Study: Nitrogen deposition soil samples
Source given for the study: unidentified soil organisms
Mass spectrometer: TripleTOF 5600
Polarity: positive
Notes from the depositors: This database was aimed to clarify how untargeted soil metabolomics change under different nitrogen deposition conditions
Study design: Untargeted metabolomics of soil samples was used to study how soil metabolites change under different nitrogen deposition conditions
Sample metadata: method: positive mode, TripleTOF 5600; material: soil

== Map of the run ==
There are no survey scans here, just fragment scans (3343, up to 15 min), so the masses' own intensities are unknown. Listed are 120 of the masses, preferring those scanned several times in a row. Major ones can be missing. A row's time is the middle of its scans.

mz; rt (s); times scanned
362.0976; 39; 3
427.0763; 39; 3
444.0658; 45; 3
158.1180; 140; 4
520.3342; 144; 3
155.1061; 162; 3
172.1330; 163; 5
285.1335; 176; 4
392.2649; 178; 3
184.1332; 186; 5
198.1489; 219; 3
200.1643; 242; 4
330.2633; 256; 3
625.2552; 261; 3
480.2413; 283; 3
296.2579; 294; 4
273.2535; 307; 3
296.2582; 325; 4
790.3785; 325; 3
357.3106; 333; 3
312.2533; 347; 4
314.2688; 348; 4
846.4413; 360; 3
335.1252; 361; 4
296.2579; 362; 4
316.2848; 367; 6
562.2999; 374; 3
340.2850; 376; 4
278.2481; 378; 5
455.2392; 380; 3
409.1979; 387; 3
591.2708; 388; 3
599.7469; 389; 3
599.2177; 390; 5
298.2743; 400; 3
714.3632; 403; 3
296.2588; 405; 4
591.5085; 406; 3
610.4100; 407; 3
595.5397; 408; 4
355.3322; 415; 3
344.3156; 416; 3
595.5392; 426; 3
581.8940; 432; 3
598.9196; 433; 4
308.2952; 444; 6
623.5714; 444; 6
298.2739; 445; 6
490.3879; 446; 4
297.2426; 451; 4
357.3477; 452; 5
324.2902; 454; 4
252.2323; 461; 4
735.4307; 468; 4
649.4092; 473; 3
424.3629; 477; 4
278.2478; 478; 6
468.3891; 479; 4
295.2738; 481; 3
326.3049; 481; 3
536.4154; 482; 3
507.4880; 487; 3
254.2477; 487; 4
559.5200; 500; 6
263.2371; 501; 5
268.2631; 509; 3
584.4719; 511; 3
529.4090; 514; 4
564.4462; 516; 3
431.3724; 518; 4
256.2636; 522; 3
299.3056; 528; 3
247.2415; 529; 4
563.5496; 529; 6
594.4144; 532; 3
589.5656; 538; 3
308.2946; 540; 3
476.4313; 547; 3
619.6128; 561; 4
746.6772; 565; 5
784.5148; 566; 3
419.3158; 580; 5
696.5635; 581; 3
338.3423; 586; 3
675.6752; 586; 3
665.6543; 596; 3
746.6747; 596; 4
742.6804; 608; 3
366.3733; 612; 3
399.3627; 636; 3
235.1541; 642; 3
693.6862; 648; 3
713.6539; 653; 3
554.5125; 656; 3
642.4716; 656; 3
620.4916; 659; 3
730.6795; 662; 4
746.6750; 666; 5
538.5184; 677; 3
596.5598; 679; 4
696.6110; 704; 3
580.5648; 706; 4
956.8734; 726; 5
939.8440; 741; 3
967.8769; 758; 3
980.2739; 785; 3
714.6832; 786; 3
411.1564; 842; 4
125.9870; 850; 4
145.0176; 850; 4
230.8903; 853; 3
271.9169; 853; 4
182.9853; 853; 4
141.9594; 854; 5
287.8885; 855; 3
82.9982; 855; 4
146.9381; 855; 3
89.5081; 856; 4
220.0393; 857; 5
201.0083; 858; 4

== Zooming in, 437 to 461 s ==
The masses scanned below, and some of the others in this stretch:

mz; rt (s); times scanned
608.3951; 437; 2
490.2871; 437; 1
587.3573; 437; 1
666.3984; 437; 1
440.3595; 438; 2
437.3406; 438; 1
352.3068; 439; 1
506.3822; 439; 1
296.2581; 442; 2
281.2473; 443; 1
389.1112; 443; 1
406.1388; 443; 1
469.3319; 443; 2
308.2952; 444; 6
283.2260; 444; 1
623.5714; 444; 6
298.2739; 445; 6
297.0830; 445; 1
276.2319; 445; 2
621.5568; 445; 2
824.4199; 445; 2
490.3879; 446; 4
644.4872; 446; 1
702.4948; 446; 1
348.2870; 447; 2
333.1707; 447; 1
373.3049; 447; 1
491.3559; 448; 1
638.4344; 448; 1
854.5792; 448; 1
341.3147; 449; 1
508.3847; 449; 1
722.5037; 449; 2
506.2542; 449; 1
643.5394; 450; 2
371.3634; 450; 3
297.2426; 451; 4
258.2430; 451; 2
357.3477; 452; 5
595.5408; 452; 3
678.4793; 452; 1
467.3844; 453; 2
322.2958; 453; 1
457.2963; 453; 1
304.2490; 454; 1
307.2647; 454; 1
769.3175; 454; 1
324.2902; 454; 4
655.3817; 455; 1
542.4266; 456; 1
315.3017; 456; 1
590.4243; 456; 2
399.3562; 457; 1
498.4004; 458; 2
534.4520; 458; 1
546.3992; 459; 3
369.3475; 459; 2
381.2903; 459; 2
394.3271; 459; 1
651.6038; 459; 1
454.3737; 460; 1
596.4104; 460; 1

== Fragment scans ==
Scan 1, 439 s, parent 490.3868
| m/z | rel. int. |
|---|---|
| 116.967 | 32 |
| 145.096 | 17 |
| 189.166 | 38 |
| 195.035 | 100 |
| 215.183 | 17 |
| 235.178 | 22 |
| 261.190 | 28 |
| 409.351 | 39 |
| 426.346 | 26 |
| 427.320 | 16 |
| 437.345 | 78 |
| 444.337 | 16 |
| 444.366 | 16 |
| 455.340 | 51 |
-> Composition C30H52NO4+; not identified further. This scan alone may not settle the call. Some main peaks are unassigned, so the spectrum may be mixed.

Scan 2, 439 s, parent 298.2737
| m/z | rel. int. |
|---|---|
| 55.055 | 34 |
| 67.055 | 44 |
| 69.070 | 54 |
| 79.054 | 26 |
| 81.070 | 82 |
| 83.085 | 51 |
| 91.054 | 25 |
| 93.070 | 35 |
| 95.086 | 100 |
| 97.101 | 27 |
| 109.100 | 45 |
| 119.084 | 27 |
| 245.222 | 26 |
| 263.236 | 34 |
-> Composition C18H36NO2+; not identified further.
Assigned peaks: 55.055: C4H7+; 67.055: C5H7+; 69.070: C5H9+; 79.054: C6H7+; 81.070: C6H9+; 83.085: C6H11+; 91.054: C7H7+; 93.070: C7H9+; 95.086: C7H11+; 97.101: C7H13+; 263.236: C18H31O+ (H2O + NH3 lost)

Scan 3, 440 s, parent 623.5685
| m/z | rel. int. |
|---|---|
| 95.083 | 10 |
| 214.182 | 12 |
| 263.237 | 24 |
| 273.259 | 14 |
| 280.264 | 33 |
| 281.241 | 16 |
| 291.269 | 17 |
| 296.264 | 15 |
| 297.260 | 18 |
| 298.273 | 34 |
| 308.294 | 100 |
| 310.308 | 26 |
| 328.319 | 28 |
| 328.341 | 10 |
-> Not annotated.

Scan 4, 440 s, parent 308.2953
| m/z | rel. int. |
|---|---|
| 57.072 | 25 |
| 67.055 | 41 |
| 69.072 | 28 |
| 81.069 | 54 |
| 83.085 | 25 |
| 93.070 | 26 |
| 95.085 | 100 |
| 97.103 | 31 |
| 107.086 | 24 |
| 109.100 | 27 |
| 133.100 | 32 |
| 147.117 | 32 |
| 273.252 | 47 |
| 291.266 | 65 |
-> Composition C20H38NO+; not identified further. This scan alone may not settle the call.

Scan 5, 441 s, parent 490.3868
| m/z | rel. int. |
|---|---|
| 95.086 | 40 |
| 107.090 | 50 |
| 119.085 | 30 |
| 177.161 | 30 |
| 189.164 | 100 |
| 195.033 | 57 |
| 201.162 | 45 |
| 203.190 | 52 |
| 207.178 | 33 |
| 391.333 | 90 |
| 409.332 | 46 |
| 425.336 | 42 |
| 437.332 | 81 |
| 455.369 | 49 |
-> Composition C30H52NO4+; not identified further. This scan alone may not settle the call.

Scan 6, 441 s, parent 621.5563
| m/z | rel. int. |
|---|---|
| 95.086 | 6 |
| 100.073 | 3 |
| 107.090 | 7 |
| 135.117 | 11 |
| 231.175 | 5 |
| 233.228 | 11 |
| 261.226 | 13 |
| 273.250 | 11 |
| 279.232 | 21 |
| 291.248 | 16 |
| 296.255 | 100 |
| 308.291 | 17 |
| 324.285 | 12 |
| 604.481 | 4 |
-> By mass alone: 135.117 C10H15+, 95.086 C7H11+.

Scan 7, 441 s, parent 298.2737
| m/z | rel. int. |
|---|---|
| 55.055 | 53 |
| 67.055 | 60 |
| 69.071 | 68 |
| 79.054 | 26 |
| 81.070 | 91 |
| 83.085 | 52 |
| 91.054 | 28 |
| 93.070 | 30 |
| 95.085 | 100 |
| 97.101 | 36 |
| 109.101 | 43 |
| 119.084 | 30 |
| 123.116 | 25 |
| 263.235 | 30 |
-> Composition C18H36NO2+; not identified further.
Assigned peaks: 67.055: C5H7+; 69.071: C5H9+; 79.054: C6H7+; 81.070: C6H9+; 83.085: C6H11+; 91.054: C7H7+; 93.070: C7H9+; 95.085: C7H11+; 97.101: C7H13+; 109.101: C8H13+ (C10H23NO2 lost); 123.116: C9H15+ (C9H21NO2 lost)

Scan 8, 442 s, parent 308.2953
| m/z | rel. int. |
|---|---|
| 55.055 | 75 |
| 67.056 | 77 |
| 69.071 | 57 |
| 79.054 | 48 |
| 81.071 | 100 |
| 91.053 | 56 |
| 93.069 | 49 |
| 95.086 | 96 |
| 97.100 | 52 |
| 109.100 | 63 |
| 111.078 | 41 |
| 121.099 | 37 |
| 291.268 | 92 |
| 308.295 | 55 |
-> Composition C20H38NO+; not identified further.
Assigned peaks: 55.055: C4H7+; 69.071: C5H9+; 79.054: C6H7+; 81.071: C6H9+; 91.053: C7H7+; 93.069: C7H9+; 95.086: C7H11+; 291.268: C20H35O+ (NH3 lost); 308.295: C20H38NO+ (precursor)

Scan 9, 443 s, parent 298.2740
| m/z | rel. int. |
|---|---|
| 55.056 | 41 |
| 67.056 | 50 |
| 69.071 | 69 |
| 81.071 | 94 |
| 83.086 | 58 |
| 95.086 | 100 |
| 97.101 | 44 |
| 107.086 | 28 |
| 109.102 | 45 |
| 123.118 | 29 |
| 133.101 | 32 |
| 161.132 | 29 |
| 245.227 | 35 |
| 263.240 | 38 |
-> Composition C18H36NO2+; not identified further.
Assigned peaks: 81.071: C6H9+; 83.086: C6H11+; 95.086: C7H11+; 97.101: C7H13+; 107.086: C8H11+; 109.102: C8H13+ (C10H23NO2 lost); 123.118: C9H15+ (C9H21NO2 lost); 133.101: C10H13+; 161.132: C12H17+; 245.227: C18H29+ (2 H2O + NH3 lost)

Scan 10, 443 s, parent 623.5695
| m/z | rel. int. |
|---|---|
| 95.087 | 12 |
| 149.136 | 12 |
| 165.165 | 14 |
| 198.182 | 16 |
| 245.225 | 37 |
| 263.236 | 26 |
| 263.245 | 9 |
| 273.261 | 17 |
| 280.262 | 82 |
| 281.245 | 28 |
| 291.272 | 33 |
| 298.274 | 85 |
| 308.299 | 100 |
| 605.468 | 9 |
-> No confident match or formula.

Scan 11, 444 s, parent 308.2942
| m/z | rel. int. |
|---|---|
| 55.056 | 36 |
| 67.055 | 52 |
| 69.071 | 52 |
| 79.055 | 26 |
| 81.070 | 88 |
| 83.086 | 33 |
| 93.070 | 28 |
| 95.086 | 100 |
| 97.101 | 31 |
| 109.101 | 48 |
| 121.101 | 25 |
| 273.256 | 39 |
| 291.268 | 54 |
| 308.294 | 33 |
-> Composition C20H38NO+; not identified further.
Assigned peaks: 69.071: C5H9+; 79.055: C6H7+; 81.070: C6H9+; 83.086: C6H11+; 93.070: C7H9+; 95.086: C7H11+; 97.101: C7H13+; 109.101: C8H13+ (C12H25NO lost); 121.101: C9H13+ (C11H25NO lost); 273.256: C20H33+ (H2O + NH3 lost); 291.268: C20H35O+ (NH3 lost); 308.294: C20H38NO+ (precursor)

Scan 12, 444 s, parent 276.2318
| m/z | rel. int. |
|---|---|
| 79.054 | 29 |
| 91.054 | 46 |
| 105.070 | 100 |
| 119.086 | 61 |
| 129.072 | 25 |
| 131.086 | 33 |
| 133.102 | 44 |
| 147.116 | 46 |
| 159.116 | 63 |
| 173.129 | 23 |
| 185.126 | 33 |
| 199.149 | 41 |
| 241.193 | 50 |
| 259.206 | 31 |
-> Ion formula probably C18H30NO+.
Assigned peaks: 79.054: C6H7+ (C12H23NO lost); 91.054: C7H7+ (C11H23NO lost); 105.070: C8H9+ (C10H21NO lost); 119.086: C9H11+ (C9H19NO lost); 131.086: C10H11+ (C8H19NO lost); 133.102: C10H13+ (C8H17NO lost); 147.116: C11H15+ (C7H15NO lost); 159.116: C12H15+ (C6H15NO lost); 199.149: C15H19+; 259.206: C18H27O+ (NH3 lost)

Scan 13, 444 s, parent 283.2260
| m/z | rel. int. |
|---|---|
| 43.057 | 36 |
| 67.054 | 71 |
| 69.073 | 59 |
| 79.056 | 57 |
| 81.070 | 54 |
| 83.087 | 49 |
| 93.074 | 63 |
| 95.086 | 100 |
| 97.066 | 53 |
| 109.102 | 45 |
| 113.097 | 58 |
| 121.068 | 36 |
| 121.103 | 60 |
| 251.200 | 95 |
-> Neutral losses: CH4O to 251.200. By mass alone: 113.097 C7H13O+, 109.102 C8H13+, 95.086 C7H11+, 81.070 C6H9+, 67.054 C5H7+. Ranked ion formulas (unconfirmed): C17H31O3+ 0.40.

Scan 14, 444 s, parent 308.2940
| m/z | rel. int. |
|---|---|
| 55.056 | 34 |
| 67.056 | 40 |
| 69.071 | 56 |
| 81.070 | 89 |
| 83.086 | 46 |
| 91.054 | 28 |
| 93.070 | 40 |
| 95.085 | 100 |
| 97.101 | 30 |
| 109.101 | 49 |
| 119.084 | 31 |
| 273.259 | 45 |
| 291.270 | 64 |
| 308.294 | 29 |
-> Likely formula C20H37NO ([M+H]+, ion C20H38NO+).
Assigned peaks: 69.071: C5H9+; 81.070: C6H9+; 83.086: C6H11+; 91.054: C7H7+; 93.070: C7H9+; 95.085: C7H11+; 97.101: C7H13+; 109.101: C8H13+ (C12H25NO lost); 273.259: C20H33+ (H2O + NH3 lost); 291.270: C20H35O+ (NH3 lost); 308.294: C20H38NO+ (precursor)

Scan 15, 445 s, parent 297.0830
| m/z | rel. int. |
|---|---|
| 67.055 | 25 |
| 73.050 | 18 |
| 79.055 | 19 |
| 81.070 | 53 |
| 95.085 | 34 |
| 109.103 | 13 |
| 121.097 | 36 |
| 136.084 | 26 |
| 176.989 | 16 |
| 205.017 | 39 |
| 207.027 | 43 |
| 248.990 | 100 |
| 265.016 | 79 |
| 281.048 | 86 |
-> By mass alone: 95.085 C7H11+, 81.070 C6H9+, 79.055 C6H7+, 67.055 C5H7+.

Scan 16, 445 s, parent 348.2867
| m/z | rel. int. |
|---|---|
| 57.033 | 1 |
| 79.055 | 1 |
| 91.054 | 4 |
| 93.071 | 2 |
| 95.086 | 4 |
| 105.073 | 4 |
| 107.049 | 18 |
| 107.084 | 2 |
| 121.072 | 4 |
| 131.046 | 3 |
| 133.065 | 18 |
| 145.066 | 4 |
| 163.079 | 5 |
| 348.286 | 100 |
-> Composition C20H39NNaO2+; not identified further. This ion alone may not settle the call.

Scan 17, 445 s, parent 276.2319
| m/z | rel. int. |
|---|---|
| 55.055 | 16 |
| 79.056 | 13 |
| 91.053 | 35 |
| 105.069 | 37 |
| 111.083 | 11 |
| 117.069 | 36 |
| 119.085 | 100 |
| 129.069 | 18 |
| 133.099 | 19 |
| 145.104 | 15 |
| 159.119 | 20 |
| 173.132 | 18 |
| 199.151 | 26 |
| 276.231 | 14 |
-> Composition C18H30NO+; not identified further. This scan alone may not settle the call.

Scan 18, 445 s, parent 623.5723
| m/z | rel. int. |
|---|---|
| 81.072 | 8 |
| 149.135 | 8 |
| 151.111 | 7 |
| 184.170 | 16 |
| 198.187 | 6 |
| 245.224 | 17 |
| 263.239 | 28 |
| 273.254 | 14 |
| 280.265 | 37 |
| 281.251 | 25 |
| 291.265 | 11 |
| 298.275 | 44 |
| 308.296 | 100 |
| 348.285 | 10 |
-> Ranked ion formulas (unconfirmed): C38H75N2O4+ 0.74. Assuming C38H75N2O4+: peaks explained: 308.296 C20H38NO+, 298.275 C18H36NO2+, 291.265 C15H35N2O3+, 280.265 C18H34NO+, 273.254 C15H33N2O2+, 263.239 C18H31O+, 245.224 C13H29N2O2+, 184.170 C11H22NO+, 151.111 C10H15O+.

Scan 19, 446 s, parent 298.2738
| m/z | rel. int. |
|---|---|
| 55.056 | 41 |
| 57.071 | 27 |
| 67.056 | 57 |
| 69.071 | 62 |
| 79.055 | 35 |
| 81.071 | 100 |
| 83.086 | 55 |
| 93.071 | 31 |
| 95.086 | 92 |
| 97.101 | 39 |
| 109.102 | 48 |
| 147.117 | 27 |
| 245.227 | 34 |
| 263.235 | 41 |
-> Composition C18H36NO2+; not identified further.
Assigned peaks: 79.055: C6H7+; 81.071: C6H9+; 83.086: C6H11+; 93.071: C7H9+; 95.086: C7H11+; 97.101: C7H13+; 109.102: C8H13+ (C10H23NO2 lost); 147.117: C11H15+; 245.227: C18H29+ (2 H2O + NH3 lost)

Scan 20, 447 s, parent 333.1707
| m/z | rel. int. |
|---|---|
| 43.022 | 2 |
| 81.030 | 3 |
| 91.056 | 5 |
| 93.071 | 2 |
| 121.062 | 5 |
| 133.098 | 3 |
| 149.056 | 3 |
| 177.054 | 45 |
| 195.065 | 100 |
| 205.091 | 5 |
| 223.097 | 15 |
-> Composition C19H25O5+; not identified further.
Assigned peaks: 177.054: C10H9O3+ (C9H16O2 lost); 195.065: C10H11O4+ (C9H14O lost); 223.097: C12H15O4+ (C7H10O lost)

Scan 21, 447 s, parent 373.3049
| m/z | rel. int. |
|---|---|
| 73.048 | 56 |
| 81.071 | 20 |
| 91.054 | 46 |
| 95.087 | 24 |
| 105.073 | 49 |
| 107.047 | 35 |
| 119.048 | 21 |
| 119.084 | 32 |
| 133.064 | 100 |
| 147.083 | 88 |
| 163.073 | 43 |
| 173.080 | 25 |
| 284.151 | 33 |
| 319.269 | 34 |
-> By mass alone: 91.054 C7H7+.

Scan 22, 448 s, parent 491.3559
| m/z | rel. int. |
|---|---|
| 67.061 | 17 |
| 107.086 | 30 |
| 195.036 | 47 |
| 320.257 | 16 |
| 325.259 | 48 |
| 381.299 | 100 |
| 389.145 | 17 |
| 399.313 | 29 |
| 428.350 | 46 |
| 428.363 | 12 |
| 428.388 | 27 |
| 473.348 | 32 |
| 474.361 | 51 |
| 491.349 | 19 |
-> Ion formula probably C26H51O8+.
Assigned peaks: 107.086: C8H11+; 381.299: C23H41O4+; 399.313: C23H43O5+ (C3H8O3 lost); 473.348: C26H49O7+ (H2O lost)
Possible structures for C26H50O8 [M+H]+ (probability): bis(2,3-dihydroxypropyl) icosanedioate, O=C(CCCCCCCCCCCCCCCCCCC(=O)OCC(O)CO)OCC(O)CO (46%); something else (54%)

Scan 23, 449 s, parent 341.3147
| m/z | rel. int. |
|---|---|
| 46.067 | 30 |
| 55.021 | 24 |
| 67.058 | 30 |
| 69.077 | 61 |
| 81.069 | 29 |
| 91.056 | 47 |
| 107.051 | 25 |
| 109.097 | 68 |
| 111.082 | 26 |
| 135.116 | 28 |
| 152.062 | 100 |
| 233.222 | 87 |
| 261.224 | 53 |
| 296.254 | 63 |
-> By mass alone: 81.069 C6H9+.

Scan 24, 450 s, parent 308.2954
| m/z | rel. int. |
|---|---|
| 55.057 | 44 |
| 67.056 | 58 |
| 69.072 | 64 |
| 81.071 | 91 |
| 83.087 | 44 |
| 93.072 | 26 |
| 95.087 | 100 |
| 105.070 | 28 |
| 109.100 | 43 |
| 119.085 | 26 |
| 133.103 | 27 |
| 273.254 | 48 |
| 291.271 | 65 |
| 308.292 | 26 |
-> Composition C20H38NO+; not identified further. This scan alone may not settle the call.

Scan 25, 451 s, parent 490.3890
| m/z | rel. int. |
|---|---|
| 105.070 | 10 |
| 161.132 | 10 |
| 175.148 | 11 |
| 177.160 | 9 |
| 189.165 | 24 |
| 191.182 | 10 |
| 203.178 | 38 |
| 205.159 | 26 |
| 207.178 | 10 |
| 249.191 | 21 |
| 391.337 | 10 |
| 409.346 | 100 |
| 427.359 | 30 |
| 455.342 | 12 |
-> [M+NH4]+ of C30H48O4; probably Maslinic acid, CC1(C)CCC2(C(=O)O)CCC3(C)C(=CCC4C5(C)CC(O)C(O)C(C)(C)C5CCC43C)C2C1 or a near isomer. Likely class: Prenol lipids.
Assigned peaks: 105.070: C8H9+; 161.132: C12H17+; 175.148: C13H19+; 189.165: C14H21+; 203.178: C15H23+; 205.159: C14H21O+; 391.337: C29H43+; 409.346: C29H45O+; 427.359: C29H47O2+ (CH5NO2 lost)
Possible structures for C30H48O4 [M+NH4]+ (probability): Maslinic acid, CC1(C)CCC2(C(=O)O)CCC3(C)C(=CCC4C5(C)CC(O)C(O)C(C)(C)C5CCC43C)C2C1 (32%); Corosolic acid, CC1CCC2(C(=O)O)CCC3(C)C(=CCC4C5(C)CC(O)C(O)C(C)(C)C5CCC43C)C2C1C (20%); something else (48%)

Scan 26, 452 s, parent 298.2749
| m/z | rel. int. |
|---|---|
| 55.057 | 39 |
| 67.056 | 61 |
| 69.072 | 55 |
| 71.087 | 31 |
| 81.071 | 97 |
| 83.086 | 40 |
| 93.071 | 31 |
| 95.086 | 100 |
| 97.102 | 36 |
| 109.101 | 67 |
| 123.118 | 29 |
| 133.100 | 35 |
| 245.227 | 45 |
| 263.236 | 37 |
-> Composition C18H36NO2+; not identified further.
Assigned peaks: 81.071: C6H9+; 83.086: C6H11+; 93.071: C7H9+; 95.086: C7H11+; 97.102: C7H13+; 109.101: C8H13+ (C10H23NO2 lost); 123.118: C9H15+ (C9H21NO2 lost); 133.100: C10H13+; 245.227: C18H29+ (2 H2O + NH3 lost); 263.236: C18H31O+ (H2O + NH3 lost)

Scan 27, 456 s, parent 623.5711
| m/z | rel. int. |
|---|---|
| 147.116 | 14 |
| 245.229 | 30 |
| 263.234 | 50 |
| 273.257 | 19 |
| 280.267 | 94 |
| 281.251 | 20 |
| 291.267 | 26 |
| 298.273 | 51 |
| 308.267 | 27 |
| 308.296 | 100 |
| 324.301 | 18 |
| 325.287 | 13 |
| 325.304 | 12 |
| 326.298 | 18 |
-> By mass alone: 147.116 C11H15+.

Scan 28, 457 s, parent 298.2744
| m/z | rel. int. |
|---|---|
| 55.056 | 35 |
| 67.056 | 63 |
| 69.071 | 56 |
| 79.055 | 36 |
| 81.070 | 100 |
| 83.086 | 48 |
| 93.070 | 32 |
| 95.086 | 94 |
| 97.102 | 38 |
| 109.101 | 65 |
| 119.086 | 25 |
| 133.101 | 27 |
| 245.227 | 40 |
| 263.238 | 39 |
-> Composition C18H36NO2+; not identified further.
Assigned peaks: 79.055: C6H7+; 81.070: C6H9+; 83.086: C6H11+; 93.070: C7H9+; 95.086: C7H11+; 97.102: C7H13+; 109.101: C8H13+ (C10H23NO2 lost); 119.086: C9H11+; 133.101: C10H13+; 245.227: C18H29+ (2 H2O + NH3 lost); 263.238: C18H31O+ (H2O + NH3 lost)

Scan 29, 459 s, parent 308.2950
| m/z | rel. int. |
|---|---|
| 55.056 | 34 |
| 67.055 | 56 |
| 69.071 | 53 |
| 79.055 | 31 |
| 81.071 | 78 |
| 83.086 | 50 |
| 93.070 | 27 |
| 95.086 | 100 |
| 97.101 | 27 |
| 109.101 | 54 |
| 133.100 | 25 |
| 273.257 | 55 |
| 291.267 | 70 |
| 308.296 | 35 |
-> Composition C20H38NO+; not identified further.
Assigned peaks: 69.071: C5H9+; 79.055: C6H7+; 81.071: C6H9+; 83.086: C6H11+; 93.070: C7H9+; 95.086: C7H11+; 97.101: C7H13+; 109.101: C8H13+ (C12H25NO lost); 133.100: C10H13+; 273.257: C20H33+ (H2O + NH3 lost); 291.267: C20H35O+ (NH3 lost); 308.296: C20H38NO+ (precursor)

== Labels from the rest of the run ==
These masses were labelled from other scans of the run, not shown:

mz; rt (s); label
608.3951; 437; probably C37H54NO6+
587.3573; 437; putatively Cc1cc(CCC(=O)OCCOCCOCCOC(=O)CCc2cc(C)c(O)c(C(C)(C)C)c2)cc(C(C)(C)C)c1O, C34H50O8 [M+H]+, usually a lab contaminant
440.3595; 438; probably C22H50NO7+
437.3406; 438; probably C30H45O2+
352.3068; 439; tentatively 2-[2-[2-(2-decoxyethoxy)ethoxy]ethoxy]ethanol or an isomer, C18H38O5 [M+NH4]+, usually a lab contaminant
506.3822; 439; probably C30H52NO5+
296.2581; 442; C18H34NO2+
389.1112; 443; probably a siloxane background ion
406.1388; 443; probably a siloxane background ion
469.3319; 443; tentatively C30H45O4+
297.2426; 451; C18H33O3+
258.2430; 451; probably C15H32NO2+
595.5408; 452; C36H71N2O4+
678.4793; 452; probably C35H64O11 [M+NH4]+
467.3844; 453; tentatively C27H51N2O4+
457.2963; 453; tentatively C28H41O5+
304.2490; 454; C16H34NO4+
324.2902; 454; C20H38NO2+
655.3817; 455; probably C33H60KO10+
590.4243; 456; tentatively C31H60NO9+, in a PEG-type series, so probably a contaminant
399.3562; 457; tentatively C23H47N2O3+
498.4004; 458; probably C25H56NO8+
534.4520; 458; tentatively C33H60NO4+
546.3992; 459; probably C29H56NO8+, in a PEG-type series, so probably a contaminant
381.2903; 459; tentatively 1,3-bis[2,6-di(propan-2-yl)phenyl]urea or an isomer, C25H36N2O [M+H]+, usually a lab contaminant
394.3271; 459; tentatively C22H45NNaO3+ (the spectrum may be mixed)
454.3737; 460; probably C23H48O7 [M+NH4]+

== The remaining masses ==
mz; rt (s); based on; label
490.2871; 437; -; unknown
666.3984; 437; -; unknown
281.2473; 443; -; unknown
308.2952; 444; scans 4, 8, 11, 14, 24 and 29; probably C20H37NO [M+H]+
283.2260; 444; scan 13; unknown
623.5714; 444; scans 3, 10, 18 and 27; unknown
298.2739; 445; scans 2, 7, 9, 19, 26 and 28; C18H36NO2+
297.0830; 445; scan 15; unknown
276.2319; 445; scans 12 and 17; tentatively C18H30NO+
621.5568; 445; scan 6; unknown
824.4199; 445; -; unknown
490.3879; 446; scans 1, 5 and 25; likely Maslinic acid or an isomer, C30H48O4 [M+NH4]+
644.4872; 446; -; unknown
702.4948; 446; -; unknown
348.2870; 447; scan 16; probably C20H39NNaO2+
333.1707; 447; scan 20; C19H25O5+
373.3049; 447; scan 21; unknown
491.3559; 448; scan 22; tentatively C26H51O8+
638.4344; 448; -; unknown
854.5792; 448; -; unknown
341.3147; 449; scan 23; unknown
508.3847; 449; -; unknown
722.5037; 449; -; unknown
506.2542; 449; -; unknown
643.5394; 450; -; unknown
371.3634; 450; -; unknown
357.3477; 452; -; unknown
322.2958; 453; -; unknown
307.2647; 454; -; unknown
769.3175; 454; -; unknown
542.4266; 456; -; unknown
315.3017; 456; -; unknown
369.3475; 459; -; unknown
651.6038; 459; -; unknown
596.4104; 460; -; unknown